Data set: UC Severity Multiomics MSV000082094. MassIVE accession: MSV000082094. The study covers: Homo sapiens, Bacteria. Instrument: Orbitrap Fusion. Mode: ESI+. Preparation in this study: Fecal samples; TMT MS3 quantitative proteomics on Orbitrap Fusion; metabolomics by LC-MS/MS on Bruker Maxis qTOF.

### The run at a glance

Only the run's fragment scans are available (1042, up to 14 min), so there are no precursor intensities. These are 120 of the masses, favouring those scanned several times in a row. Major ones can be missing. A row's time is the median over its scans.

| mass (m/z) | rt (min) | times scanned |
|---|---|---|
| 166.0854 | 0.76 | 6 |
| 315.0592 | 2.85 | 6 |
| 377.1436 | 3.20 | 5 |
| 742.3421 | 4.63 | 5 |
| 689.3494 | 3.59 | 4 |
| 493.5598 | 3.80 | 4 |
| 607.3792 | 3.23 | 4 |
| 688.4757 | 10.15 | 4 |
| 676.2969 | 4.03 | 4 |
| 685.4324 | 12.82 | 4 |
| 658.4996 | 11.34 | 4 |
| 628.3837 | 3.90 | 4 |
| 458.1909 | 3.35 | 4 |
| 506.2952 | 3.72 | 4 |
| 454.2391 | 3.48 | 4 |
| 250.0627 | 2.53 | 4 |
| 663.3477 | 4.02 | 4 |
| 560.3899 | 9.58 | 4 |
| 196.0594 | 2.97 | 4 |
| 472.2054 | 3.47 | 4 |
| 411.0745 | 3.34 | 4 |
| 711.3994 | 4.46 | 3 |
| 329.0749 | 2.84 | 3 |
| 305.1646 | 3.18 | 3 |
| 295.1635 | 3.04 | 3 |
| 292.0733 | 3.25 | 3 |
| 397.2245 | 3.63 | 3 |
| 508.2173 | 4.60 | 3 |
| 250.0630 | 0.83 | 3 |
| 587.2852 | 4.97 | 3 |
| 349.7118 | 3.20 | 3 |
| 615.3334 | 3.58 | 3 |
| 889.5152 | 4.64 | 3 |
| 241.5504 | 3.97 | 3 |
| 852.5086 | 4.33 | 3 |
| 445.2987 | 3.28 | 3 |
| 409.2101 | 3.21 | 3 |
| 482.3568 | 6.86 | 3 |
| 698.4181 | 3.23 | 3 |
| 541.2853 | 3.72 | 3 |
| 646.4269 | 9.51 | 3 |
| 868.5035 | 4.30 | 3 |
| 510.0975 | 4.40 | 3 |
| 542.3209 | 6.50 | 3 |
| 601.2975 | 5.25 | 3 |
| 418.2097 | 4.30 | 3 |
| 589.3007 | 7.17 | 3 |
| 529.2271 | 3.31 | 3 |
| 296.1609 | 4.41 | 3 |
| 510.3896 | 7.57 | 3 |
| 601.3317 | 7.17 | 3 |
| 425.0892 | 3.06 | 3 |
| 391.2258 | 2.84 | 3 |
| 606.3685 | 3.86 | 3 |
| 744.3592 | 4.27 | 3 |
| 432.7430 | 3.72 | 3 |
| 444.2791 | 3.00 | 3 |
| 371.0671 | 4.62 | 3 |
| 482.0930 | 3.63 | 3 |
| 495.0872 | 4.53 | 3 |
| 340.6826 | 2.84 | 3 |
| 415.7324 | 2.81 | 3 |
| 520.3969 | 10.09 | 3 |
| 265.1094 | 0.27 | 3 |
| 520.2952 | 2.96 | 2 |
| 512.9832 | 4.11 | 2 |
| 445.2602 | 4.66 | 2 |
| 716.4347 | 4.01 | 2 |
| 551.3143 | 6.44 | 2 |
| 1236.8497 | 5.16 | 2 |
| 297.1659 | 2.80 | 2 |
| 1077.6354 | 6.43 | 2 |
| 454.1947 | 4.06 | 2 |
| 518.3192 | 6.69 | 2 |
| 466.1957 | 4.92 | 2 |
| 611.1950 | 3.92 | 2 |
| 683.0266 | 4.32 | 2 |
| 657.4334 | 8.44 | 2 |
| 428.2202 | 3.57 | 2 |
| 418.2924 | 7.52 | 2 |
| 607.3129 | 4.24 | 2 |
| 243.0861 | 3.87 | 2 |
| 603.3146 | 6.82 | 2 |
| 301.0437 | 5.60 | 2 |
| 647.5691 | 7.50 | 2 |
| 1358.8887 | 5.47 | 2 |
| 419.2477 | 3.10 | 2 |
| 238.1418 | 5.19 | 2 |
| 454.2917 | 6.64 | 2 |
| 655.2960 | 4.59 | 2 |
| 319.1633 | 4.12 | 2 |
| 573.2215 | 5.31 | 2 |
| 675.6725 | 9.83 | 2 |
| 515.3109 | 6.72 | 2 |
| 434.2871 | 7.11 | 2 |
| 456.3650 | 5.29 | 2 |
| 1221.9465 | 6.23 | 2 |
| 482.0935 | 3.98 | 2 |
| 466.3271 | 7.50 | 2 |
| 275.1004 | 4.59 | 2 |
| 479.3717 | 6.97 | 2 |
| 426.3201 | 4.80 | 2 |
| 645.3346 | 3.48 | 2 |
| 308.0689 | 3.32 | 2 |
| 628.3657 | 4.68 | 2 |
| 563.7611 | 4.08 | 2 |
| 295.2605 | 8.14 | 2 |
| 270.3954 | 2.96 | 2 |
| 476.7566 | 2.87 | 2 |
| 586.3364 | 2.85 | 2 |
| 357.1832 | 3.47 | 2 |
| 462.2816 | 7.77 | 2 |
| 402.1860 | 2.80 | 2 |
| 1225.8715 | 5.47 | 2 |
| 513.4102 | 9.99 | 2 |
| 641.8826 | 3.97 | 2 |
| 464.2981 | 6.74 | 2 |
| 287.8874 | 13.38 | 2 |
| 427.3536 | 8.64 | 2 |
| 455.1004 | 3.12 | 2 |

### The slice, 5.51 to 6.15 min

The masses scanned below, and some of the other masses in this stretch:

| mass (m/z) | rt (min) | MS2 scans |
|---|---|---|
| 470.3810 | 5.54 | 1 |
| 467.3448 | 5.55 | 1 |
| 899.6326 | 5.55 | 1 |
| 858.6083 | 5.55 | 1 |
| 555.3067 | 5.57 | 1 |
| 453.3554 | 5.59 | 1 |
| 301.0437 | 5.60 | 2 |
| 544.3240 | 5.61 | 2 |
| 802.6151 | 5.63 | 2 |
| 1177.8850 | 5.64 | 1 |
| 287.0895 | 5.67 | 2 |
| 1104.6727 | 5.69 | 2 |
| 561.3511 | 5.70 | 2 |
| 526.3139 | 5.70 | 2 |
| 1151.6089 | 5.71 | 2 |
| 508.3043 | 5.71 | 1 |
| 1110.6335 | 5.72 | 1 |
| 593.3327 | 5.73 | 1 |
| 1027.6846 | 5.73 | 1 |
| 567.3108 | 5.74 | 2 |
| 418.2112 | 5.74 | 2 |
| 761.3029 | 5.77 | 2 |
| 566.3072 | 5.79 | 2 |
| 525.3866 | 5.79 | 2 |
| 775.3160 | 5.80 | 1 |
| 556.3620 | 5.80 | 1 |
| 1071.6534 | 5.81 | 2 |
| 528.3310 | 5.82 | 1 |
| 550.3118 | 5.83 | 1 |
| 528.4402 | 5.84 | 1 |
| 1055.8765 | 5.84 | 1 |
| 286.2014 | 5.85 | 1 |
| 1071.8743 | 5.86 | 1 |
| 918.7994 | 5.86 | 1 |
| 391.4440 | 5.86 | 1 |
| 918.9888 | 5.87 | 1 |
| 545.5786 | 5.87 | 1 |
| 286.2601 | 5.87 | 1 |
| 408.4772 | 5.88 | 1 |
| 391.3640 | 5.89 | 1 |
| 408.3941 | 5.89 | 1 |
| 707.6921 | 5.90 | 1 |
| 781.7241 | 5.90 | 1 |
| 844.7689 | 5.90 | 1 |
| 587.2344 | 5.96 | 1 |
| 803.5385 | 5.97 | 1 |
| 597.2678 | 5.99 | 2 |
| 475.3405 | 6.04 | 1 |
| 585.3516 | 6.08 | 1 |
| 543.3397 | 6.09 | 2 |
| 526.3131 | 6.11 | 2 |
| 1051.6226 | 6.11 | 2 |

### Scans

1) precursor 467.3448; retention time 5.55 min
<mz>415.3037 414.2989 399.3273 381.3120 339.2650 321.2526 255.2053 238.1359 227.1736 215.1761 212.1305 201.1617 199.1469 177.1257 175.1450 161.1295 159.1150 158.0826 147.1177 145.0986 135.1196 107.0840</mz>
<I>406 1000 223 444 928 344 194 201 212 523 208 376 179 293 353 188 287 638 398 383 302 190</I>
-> Tentatively Glycoursodeoxycholic acid, CC(CCC(=O)NCC(=O)O)C1CCC2C3C(O)CC4CC(O)CCC4(C)C3CCC12C or a related isomer (C26H43NO5, [M+NH4]+). Another ion of the same compound would help confirm this.
Assigned peaks: m/z 414.2989 C26H40NO3+ (2 H2O + NH3 lost); m/z 381.3120 C22H41N2O3+ (C4H6O2 lost); m/z 321.2526 C19H33N2O2+; m/z 255.2053 C14H27N2O2+; m/z 238.1359 C17H18O+•; m/z 227.1736 C12H23N2O2+; m/z 215.1761 C11H23N2O2+; m/z 212.1305 C14H16N2+•; m/z 201.1617 C15H21+; m/z 199.1469 C15H19+; m/z 177.1257 C12H17O+; m/z 175.1450 C8H19N2O2+; m/z 158.0826 C10H10N2+•; m/z 147.1177 C11H15+; m/z 107.0840 C8H11+

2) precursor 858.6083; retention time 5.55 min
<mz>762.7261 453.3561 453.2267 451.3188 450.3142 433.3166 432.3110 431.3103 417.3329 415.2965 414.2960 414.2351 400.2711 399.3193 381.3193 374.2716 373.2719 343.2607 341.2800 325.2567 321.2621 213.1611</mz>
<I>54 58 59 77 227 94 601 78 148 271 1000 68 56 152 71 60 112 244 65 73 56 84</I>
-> Tentative composition C50H84NO10+. Another ion of the same compound would help confirm this.
Assigned peaks: m/z 453.3561 C27H49O5+; m/z 453.2267 C27H33O6+; m/z 450.3142 C33H40N+; m/z 432.3110 C26H42NO4+; m/z 417.3329 C27H45O3+; m/z 414.2351 C17H36NO10+; m/z 400.2711 C21H38NO6+; m/z 373.2719 C24H37O3+; m/z 343.2607 C23H35O2+; m/z 321.2621 C17H37O5+

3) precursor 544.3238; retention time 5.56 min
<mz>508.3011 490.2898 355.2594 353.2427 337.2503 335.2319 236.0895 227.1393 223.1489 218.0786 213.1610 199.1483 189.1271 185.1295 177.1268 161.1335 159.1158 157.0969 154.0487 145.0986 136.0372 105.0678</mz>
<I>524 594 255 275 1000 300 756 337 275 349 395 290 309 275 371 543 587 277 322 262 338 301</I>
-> C31H46NO7+; most likely C31H45NO7 as [M+H]+. No structure assigned.
Assigned peaks: m/z 508.3011 C31H42NO5+ (2 H2O lost); m/z 490.2898 C28H42O7+•; m/z 355.2594 C24H35O2+; m/z 337.2503 C24H33O+; m/z 236.0895 C12H14NO4+; m/z 223.1489 C17H19+; m/z 199.1483 C15H19+; m/z 189.1271 C13H17O+; m/z 177.1268 C12H17O+; m/z 159.1158 C12H15+; m/z 154.0487 C7H8NO3+
Structure candidates for C31H45NO7 [M+H]+, most likely first: CC(CCC(=O)Nc1ccc(O)c(C(=O)O)c1)C1CCC2C3C(O)CC4CC(O)CCC4(C)C3CC(O)C12C (in silico) (0.17); none of these (0.83)

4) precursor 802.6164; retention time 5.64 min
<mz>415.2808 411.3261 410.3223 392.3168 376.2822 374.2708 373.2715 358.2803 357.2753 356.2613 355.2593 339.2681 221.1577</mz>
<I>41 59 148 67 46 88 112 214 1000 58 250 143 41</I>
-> Tentative composition C48H84NO8+. Another ion of the same compound would help confirm this.
Assigned peaks: m/z 415.2808 C26H39O4+; m/z 410.3223 C24H44NO4+; m/z 392.3168 C24H42NO3+; m/z 376.2822 C23H38NO3+; m/z 374.2708 C23H36NO3+; m/z 373.2715 C24H37O3+; m/z 357.2753 C24H37O2+; m/z 339.2681 C24H35O+

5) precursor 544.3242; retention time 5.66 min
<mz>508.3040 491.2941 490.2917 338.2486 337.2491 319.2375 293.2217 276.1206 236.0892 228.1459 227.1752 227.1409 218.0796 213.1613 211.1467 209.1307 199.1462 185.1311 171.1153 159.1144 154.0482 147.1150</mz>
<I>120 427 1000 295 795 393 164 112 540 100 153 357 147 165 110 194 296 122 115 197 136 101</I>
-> Ion formula C31H46NO7+; adduct and structure open. Likely class: Steroids and steroid derivatives.
Assigned peaks: m/z 508.3040 C31H42NO5+ (2 H2O lost); m/z 490.2917 C31H40NO4+ (3 H2O lost); m/z 338.2486 C23H32NO+; m/z 337.2491 C24H33O+; m/z 276.1206 C15H18NO4+; m/z 227.1409 C16H19O+; m/z 218.0796 C12H12NO3+; m/z 211.1467 C16H19+; m/z 209.1307 C16H17+; m/z 199.1462 C15H19+; m/z 185.1311 C14H17+; m/z 171.1153 C13H15+; m/z 154.0482 C7H8NO3+

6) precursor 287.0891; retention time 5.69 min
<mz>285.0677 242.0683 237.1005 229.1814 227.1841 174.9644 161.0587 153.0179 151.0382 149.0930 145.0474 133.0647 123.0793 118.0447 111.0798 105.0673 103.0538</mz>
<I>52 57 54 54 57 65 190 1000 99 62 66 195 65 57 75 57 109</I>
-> Tentative: isosakuranetin (C16H14O5, [M+H]+), COc1ccc(C2CC(=O)c3c(O)cc(O)cc3O2)cc1, or a close isomer. Class: Phenylpropanoids and polyketides / Flavonoids.
Assigned peaks: m/z 161.0587 C10H9O2+; m/z 153.0179 C7H5O4+; m/z 133.0647 C9H9O+; m/z 103.0538 C8H7+

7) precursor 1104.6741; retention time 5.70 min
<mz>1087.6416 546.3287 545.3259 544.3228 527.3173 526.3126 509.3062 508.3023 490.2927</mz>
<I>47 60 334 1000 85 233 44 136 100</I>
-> Comes out with scan 3, and the two masses fit one molecule, C31H45NO7, as [M+H]+ there and [2M+NH4]+ here. That would make the ion C62H94N3O14+.

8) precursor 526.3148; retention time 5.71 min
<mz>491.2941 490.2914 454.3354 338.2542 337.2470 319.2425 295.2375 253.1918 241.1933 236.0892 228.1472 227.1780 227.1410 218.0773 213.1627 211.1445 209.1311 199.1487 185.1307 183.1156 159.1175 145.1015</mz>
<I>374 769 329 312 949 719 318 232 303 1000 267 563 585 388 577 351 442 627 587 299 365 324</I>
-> Tentative composition C31H44NO6+.
Assigned peaks: m/z 490.2914 C31H40NO4+ (2 H2O lost); m/z 338.2542 C16H36NO6+; m/z 319.2425 C24H31+; m/z 241.1933 C18H25+; m/z 227.1780 C17H23+; m/z 227.1410 C16H19O+; m/z 213.1627 C16H21+; m/z 209.1311 C16H17+; m/z 199.1487 C15H19+; m/z 185.1307 C14H17+; m/z 183.1156 C14H15+; m/z 159.1175 C12H15+; m/z 145.1015 C11H13+

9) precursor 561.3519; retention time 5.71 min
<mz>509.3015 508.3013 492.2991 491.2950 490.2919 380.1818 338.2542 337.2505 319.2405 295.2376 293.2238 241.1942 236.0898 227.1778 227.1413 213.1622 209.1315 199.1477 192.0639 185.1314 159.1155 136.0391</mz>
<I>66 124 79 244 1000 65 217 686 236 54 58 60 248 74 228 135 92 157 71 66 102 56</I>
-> C31H49N2O7+; most likely C31H45NO7 as [M+NH4]+. No structure assigned. Likely class: Steroids and steroid derivatives.
Assigned peaks: m/z 509.3015 C30H41N2O5+; m/z 508.3013 C31H42NO5+ (2 H2O + NH3 lost); m/z 490.2919 C31H40NO4+; m/z 337.2505 C24H33O+; m/z 319.2405 C24H31+; m/z 295.2376 C17H31N2O2+; m/z 241.1942 C18H25+; m/z 236.0898 C12H14NO4+; m/z 227.1778 C17H23+; m/z 227.1413 C16H19O+; m/z 213.1622 C16H21+; m/z 209.1315 C16H17+; m/z 199.1477 C15H19+; m/z 192.0639 C10H10NO3+; m/z 185.1314 C14H17+; m/z 159.1155 C12H15+; m/z 136.0391 C7H6NO2+
Structure candidates for C31H45NO7 [M+NH4]+, most likely first: CC(CCC(=O)Nc1ccc(O)c(C(=O)O)c1)C1CCC2C3C(O)CC4CC(O)CCC4(C)C3CC(O)C12C (in silico) (0.15); none of these (0.85)

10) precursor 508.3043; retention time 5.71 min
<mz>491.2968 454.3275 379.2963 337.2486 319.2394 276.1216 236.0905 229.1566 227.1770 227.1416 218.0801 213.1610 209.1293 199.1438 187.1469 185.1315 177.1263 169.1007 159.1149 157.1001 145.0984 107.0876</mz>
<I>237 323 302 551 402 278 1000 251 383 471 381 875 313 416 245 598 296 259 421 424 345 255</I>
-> Appears at about the same time as scan 9, and the two masses fit one molecule, C31H45NO7, as [M+NH4]+ there and [M+H-2H2O]+ here. Without that clue: Tentative composition C28H46NO5S+.
Assigned peaks: m/z 379.2963 C27H39O+; m/z 276.1216 C15H18NO4+; m/z 236.0905 C12H14NO4+; m/z 229.1566 C16H21O+; m/z 227.1416 C16H19O+; m/z 218.0801 C12H12NO3+; m/z 187.1469 C14H19+; m/z 185.1315 C14H17+; m/z 177.1263 C12H17O+; m/z 169.1007 C13H13+; m/z 157.1001 C12H13+

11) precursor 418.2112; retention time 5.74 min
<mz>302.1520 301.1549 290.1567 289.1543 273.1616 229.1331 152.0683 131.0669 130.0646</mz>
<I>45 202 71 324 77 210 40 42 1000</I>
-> C25H28N3O3+; most likely C25H27N3O3 as [M+H]+. No structure assigned.
Assigned peaks: m/z 302.1520 C21H20NO+; m/z 301.1549 C17H21N2O3+; m/z 289.1543 C16H21N2O3+; m/z 273.1616 C21H21+; m/z 229.1331 C14H17N2O+; m/z 130.0646 C9H8N+

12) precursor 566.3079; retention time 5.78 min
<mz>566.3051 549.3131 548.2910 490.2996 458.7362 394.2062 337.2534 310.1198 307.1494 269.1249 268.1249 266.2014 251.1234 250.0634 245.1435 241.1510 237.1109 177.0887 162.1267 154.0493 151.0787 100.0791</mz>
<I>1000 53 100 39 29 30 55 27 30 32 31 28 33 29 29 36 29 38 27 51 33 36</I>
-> C31H45NNaO7+; most likely C31H45NO7 as [M+Na]+. No structure assigned. This scan alone may not settle the call.
Assigned peaks: m/z 566.3051 C31H45NNaO7+ (precursor); m/z 337.2534 C24H33O+; m/z 269.1249 C13H19NO5+•; m/z 268.1249 C21H16+•; m/z 251.1234 C12H20NaO4+; m/z 177.0887 C9H14NaO2+; m/z 162.1267 C11H16N+; m/z 154.0493 C7H8NO3+
Structure candidates for C31H45NO7 [M+Na]+, most likely first: CC(CCC(=O)Nc1ccc(O)c(C(=O)O)c1)C1CCC2C3C(O)CC4CC(O)CCC4(C)C3CC(O)C12C (in silico) (0.12); none of these (0.88)

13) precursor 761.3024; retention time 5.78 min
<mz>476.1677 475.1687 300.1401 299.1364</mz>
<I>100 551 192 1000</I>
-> Tentative composition C39H45N4O12+.

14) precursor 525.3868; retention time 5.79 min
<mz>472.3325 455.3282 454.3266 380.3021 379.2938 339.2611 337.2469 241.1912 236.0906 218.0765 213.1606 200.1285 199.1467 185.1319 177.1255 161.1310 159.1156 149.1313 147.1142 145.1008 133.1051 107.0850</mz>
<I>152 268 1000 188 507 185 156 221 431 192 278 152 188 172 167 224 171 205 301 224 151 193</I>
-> C29H53N2O6+; most likely C29H49NO6 as [M+NH4]+. No structure assigned. Likely class: Steroids and steroid derivatives.
Assigned peaks: m/z 454.3266 C26H46O6+•; m/z 379.2938 C22H39N2O3+; m/z 339.2611 C19H35N2O3+; m/z 337.2469 C19H33N2O3+; m/z 241.1912 C13H25N2O2+; m/z 236.0906 C12H14NO4+; m/z 213.1606 C11H21N2O2+; m/z 200.1285 C10H18NO3+; m/z 199.1467 C15H19+; m/z 185.1319 C14H17+; m/z 177.1255 C12H17O+; m/z 161.1310 C12H17+; m/z 159.1156 C12H15+; m/z 149.1313 C11H17+; m/z 145.1008 C11H13+; m/z 107.0850 C8H11+

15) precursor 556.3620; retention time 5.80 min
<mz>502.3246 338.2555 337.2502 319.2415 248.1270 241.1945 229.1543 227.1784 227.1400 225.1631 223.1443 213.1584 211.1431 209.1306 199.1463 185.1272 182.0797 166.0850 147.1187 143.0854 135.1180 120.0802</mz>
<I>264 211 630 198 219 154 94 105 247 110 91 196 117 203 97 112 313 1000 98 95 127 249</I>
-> Tentative: Phe-CA (C33H49NO6, [M+H]+), CC(CCC(=O)NC(Cc1ccccc1)C(=O)O)C1CCC2C3C(O)CC4CC(O)CCC4(C)C3CC(O)C12C, or a close isomer.
Assigned peaks: m/z 337.2502 C24H33O+; m/z 319.2415 C24H31+; m/z 248.1270 C14H18NO3+; m/z 241.1945 C18H25+; m/z 227.1784 C17H23+; m/z 225.1631 C17H21+; m/z 209.1306 C16H17+; m/z 199.1463 C15H19+; m/z 166.0850 C9H12NO2+; m/z 143.0854 C11H11+; m/z 120.0802 C8H10N+

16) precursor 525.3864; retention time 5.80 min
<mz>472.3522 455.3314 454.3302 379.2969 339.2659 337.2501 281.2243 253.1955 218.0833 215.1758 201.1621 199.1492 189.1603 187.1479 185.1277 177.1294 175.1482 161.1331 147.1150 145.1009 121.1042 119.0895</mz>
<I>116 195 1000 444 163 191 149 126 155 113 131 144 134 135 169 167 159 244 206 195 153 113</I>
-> Tentative composition C29H53N2O6+. Likely class: Steroids and steroid derivatives.
Assigned peaks: m/z 454.3302 C29H44NO3+; m/z 339.2659 C19H35N2O3+; m/z 337.2501 C19H33N2O3+; m/z 281.2243 C21H29+; m/z 253.1955 C19H25+; m/z 215.1758 C11H23N2O2+; m/z 201.1621 C15H21+; m/z 189.1603 C9H21N2O2+; m/z 187.1479 C14H19+; m/z 185.1277 C9H17N2O2+; m/z 175.1482 C13H19+; m/z 161.1331 C12H17+; m/z 145.1009 C11H13+

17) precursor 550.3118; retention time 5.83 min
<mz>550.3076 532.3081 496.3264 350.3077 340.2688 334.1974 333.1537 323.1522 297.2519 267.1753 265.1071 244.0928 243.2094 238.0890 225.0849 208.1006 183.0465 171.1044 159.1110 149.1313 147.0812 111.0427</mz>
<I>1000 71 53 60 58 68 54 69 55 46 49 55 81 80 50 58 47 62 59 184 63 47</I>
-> Tentatively CC(CCC(=O)Nc1ccc(O)c(C(=O)O)c1)C1CCC2C3C(O)CC4CC(O)CCC4(C)C3CCC12C or a related isomer (C31H45NO6, [M+Na]+). Likely class: Steroids and steroid derivatives. Another ion of the same compound would help confirm this.
Assigned peaks: m/z 550.3076 C31H45NNaO6+ (precursor); m/z 334.1974 C17H29NNaO4+; m/z 323.1522 C20H21NO3+•; m/z 267.1753 C19H23O+; m/z 265.1071 C14H17O5+; m/z 244.0928 C12H15NNaO3+; m/z 171.1044 C12H13N+•; m/z 149.1313 C11H17+; m/z 147.0812 C10H11O+; m/z 111.0427 C6H7O2+

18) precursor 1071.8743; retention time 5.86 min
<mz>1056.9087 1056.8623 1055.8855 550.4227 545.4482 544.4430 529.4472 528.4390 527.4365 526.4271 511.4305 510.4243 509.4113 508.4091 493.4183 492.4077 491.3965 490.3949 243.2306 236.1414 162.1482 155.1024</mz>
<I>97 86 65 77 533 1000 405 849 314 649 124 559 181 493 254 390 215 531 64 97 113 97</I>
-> Low-mass fragments fit 162.1482 C8H20NO2+.

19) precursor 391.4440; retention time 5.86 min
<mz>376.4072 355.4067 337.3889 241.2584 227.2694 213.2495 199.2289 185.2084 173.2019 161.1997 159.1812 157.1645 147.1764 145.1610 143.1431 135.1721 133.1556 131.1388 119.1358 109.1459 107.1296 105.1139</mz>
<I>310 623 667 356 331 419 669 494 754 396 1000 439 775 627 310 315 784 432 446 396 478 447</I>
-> Low-mass fragments fit 173.2019 C10H25N2+, 105.1139 C3H13N4+.

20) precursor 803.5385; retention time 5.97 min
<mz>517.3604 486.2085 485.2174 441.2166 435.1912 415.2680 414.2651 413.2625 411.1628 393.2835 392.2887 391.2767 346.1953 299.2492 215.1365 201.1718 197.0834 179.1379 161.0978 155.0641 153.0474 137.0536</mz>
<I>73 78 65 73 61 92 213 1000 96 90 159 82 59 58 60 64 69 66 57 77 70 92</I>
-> Ion formula C48H76NaO8+; adduct and structure open. Likely class: Steroids and steroid derivatives.
Assigned peaks: m/z 517.3604 C33H50NaO3+; m/z 485.2174 C27H33O8+; m/z 413.2625 C24H38NaO4+; m/z 393.2835 C20H41O7+

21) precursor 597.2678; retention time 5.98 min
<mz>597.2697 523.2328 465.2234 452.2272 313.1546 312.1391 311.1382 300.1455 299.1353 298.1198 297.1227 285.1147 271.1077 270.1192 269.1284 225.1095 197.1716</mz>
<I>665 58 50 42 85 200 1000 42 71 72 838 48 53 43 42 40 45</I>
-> C34H37N4O6+; most likely C34H36N4O6 as [M+H]+. No structure assigned. Likely class: Tetrapyrroles and derivatives.
Assigned peaks: m/z 597.2697 C34H37N4O6+ (precursor); m/z 523.2328 C31H31N4O4+ (C3H6O2 lost); m/z 465.2234 C28H33O6+; m/z 313.1546 C18H21N2O3+; m/z 311.1382 C18H19N2O3+; m/z 299.1353 C12H19N4O5+; m/z 297.1227 C17H17N2O3+; m/z 271.1077 C15H15N2O3+; m/z 269.1284 C16H17N2O2+
Structure candidates for C34H36N4O6 [M+H]+, most likely first: C=CC1=C(C)C(C=c2[nH]c(=Cc3[nH]c(C=C4NC(=O)C(C)=C4C=C)c(C)c3CCC(=O)O)c(CCC(=O)OC)c2C)=NC1=O (in silico) (0.05); C=CC1=C(C)C(C=c2[nH]c(=Cc3[nH]c(C=C4NC(=O)C(C)=C4C=C)c(C)c3CCC(=O)OC)c(CCC(=O)O)c2C)=NC1=O (in silico) (0.05); none of these (0.90)

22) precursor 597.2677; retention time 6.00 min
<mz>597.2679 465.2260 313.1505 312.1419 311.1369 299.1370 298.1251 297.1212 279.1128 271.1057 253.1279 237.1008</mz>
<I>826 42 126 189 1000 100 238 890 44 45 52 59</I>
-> C34H37N4O6+; most likely C34H36N4O6 as [M+H]+. No structure assigned. Likely class: Tetrapyrroles and derivatives.
Assigned peaks: m/z 597.2679 C34H37N4O6+ (precursor); m/z 313.1505 C13H21N4O5+; m/z 311.1369 C18H19N2O3+; m/z 299.1370 C17H19N2O3+; m/z 297.1212 C17H17N2O3+; m/z 279.1128 C17H15N2O2+; m/z 271.1057 C15H15N2O3+; m/z 253.1279 C11H17N4O3+; m/z 237.1008 C15H13N2O+
Structure candidates for C34H36N4O6 [M+H]+, most likely first: C=CC1=C(C)C(C=c2[nH]c(=Cc3[nH]c(C=C4NC(=O)C(C)=C4C=C)c(C)c3CCC(=O)O)c(CCC(=O)OC)c2C)=NC1=O (in silico) (0.05); C=CC1=C(C)C(C=c2[nH]c(=Cc3[nH]c(C=C4NC(=O)C(C)=C4C=C)c(C)c3CCC(=O)OC)c(CCC(=O)O)c2C)=NC1=O (in silico) (0.05); none of these (0.90)

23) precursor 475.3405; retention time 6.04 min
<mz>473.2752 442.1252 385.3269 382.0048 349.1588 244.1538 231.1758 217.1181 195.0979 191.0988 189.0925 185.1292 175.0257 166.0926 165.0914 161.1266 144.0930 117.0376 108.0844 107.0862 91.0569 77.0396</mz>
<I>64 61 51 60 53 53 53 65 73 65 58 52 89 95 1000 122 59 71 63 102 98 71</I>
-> Low-mass fragments fit 107.0862 C8H11+, 77.0396 C6H5+.

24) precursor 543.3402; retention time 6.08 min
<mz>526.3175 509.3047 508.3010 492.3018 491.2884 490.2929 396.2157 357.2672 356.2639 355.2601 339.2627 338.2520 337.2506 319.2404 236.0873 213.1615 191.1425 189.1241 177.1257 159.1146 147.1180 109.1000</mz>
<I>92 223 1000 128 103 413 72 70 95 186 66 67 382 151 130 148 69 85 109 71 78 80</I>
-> Tentative composition C31H47N2O6+. This scan alone may not settle the call.
Assigned peaks: m/z 526.3175 C31H44NO6+ (NH3 lost); m/z 508.3010 C31H42NO5+ (H2O + NH3 lost); m/z 491.2884 C30H39N2O4+; m/z 490.2929 C31H40NO4+ (2 H2O + NH3 lost); m/z 396.2157 C24H30NO4+; m/z 339.2627 C19H35N2O3+; m/z 337.2506 C24H33O+; m/z 319.2404 C24H31+; m/z 213.1615 C16H21+; m/z 191.1425 C13H19O+; m/z 189.1241 C8H17N2O3+; m/z 177.1257 C12H17O+; m/z 109.1000 C8H13+

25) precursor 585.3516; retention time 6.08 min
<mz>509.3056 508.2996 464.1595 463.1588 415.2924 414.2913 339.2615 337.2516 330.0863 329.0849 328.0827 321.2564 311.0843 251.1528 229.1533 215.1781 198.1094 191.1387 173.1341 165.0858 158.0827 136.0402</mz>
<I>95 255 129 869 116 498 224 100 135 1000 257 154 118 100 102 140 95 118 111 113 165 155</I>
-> No confident match or formula.

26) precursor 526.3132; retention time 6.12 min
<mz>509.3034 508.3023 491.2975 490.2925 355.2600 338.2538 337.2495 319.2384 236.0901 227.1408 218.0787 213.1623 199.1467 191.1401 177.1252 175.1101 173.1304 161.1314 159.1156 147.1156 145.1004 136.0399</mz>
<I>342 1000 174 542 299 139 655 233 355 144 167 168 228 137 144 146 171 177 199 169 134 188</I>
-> Tentative composition C31H44NO6+. Likely class: Steroids and steroid derivatives.
Assigned peaks: m/z 508.3023 C31H42NO5+ (H2O lost); m/z 490.2925 C31H40NO4+ (2 H2O lost); m/z 355.2600 C24H35O2+; m/z 337.2495 C24H33O+; m/z 236.0901 C12H14NO4+; m/z 227.1408 C16H19O+; m/z 213.1623 C16H21+; m/z 199.1467 C15H19+; m/z 175.1101 C12H15O+; m/z 161.1314 C12H17+; m/z 159.1156 C12H15+; m/z 147.1156 C11H15+; m/z 145.1004 C11H13+; m/z 136.0399 C7H6NO2+
Structure candidates for C31H43NO6 [M+H]+, most likely first: CC(CCC(=O)Nc1ccc(O)c(C(=O)O)c1)C1CCC2C3C(O)CC4CC(=O)CCC4(C)C3CCC12C (in silico) (0.17); none of these (0.83)

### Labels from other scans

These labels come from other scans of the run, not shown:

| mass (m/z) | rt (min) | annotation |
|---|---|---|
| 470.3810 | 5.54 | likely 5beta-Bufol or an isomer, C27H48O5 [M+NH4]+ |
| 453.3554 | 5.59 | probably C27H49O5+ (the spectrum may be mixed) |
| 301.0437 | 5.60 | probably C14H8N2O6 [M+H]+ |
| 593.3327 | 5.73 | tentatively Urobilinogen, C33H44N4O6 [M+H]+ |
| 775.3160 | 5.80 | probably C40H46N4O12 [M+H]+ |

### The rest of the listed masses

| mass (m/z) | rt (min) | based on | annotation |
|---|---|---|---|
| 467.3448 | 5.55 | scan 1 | tentatively Glycoursodeoxycholic acid or an isomer, C26H43NO5 [M+NH4]+ |
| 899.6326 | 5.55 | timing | probably [2M+H]+ of the molecule that gives 467.3448 (tentatively Glycoursodeoxycholic acid or an isomer) |
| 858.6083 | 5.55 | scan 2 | tentatively C50H84NO10+ |
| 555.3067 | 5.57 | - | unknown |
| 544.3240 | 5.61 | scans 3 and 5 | probably C31H45NO7 [M+H]+ |
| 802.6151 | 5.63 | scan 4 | tentatively C48H84NO8+ |
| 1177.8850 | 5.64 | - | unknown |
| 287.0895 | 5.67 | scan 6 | tentatively isosakuranetin or an isomer, C16H14O5 [M+H]+ |
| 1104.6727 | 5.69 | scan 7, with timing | probably [2M+NH4]+ of the molecule that gives 544.3240 (C31H45NO7) |
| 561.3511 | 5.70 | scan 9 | probably C31H45NO7 [M+NH4]+ |
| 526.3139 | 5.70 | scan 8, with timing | probably [M+H-H2O]+ of the molecule that gives 561.3511 (C31H45NO7) |
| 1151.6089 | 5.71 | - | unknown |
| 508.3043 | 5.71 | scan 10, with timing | tentatively C28H46NO5S+, though it may just be [M+H-2H2O]+ of the molecule that gives 561.3511 (C31H45NO7) |
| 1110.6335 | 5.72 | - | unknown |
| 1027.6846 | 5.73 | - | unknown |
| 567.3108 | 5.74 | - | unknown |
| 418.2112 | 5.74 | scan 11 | probably C25H27N3O3 [M+H]+ |
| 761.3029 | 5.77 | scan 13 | tentatively C39H45N4O12+ |
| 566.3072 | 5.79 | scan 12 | probably C31H45NO7 [M+Na]+ |
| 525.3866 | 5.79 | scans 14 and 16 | probably C29H49NO6 [M+NH4]+ |
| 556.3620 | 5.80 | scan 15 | tentatively Phe-CA or an isomer, C33H49NO6 [M+H]+ |
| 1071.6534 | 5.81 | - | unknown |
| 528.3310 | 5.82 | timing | probably [M+H]+ of the molecule that gives 550.3118 (C31H45NO6) |
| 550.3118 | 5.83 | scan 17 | tentatively CC(CCC(=O)Nc1ccc(O)c(C(=O)O)c1)C1CCC2C3C(O)CC4CC(O)CCC4(C)C3CCC12C or an isomer, C31H45NO6 [M+Na]+ |
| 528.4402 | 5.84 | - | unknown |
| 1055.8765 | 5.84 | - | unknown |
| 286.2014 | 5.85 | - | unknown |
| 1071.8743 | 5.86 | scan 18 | unknown |
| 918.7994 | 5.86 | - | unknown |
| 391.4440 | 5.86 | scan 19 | unknown |
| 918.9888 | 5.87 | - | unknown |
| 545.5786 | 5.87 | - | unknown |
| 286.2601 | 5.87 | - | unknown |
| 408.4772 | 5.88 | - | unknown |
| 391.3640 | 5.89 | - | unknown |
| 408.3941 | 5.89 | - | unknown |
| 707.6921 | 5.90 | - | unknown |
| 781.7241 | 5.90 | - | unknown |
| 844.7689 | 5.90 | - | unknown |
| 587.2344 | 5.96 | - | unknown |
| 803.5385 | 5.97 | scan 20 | C48H76NaO8+ |
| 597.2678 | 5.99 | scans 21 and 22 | probably C34H36N4O6 [M+H]+ |
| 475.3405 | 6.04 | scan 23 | unknown |
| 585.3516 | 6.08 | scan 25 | unknown |
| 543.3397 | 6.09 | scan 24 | tentatively C31H47N2O6+ |
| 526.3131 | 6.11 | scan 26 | tentatively C31H44NO6+ |
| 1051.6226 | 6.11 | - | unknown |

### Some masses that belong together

- At 5.55 min, 2 masses probably come from one molecule, tentatively Glycoursodeoxycholic acid or an isomer (C26H43NO5): 467.3448 [M+NH4]+ and 899.6326 [2M+H]+.
- At 5.61 min, 2 masses probably come from one molecule, C31H45NO7: 544.3240 [M+H]+ and 1104.6727 [2M+NH4]+.
- At 5.70 min, 2 masses probably come from one molecule, C31H45NO7: 561.3511 [M+NH4]+ and 526.3139 [M+H-H2O]+.
- At 5.83 min, 2 masses probably come from one molecule, tentatively CC(CCC(=O)Nc1ccc(O)c(C(=O)O)c1)C1CCC2C3C(O)CC4CC(O)CCC4(C)C3CCC12C or an isomer (C31H45NO6): 550.3118 [M+Na]+ and 528.3310 [M+H]+.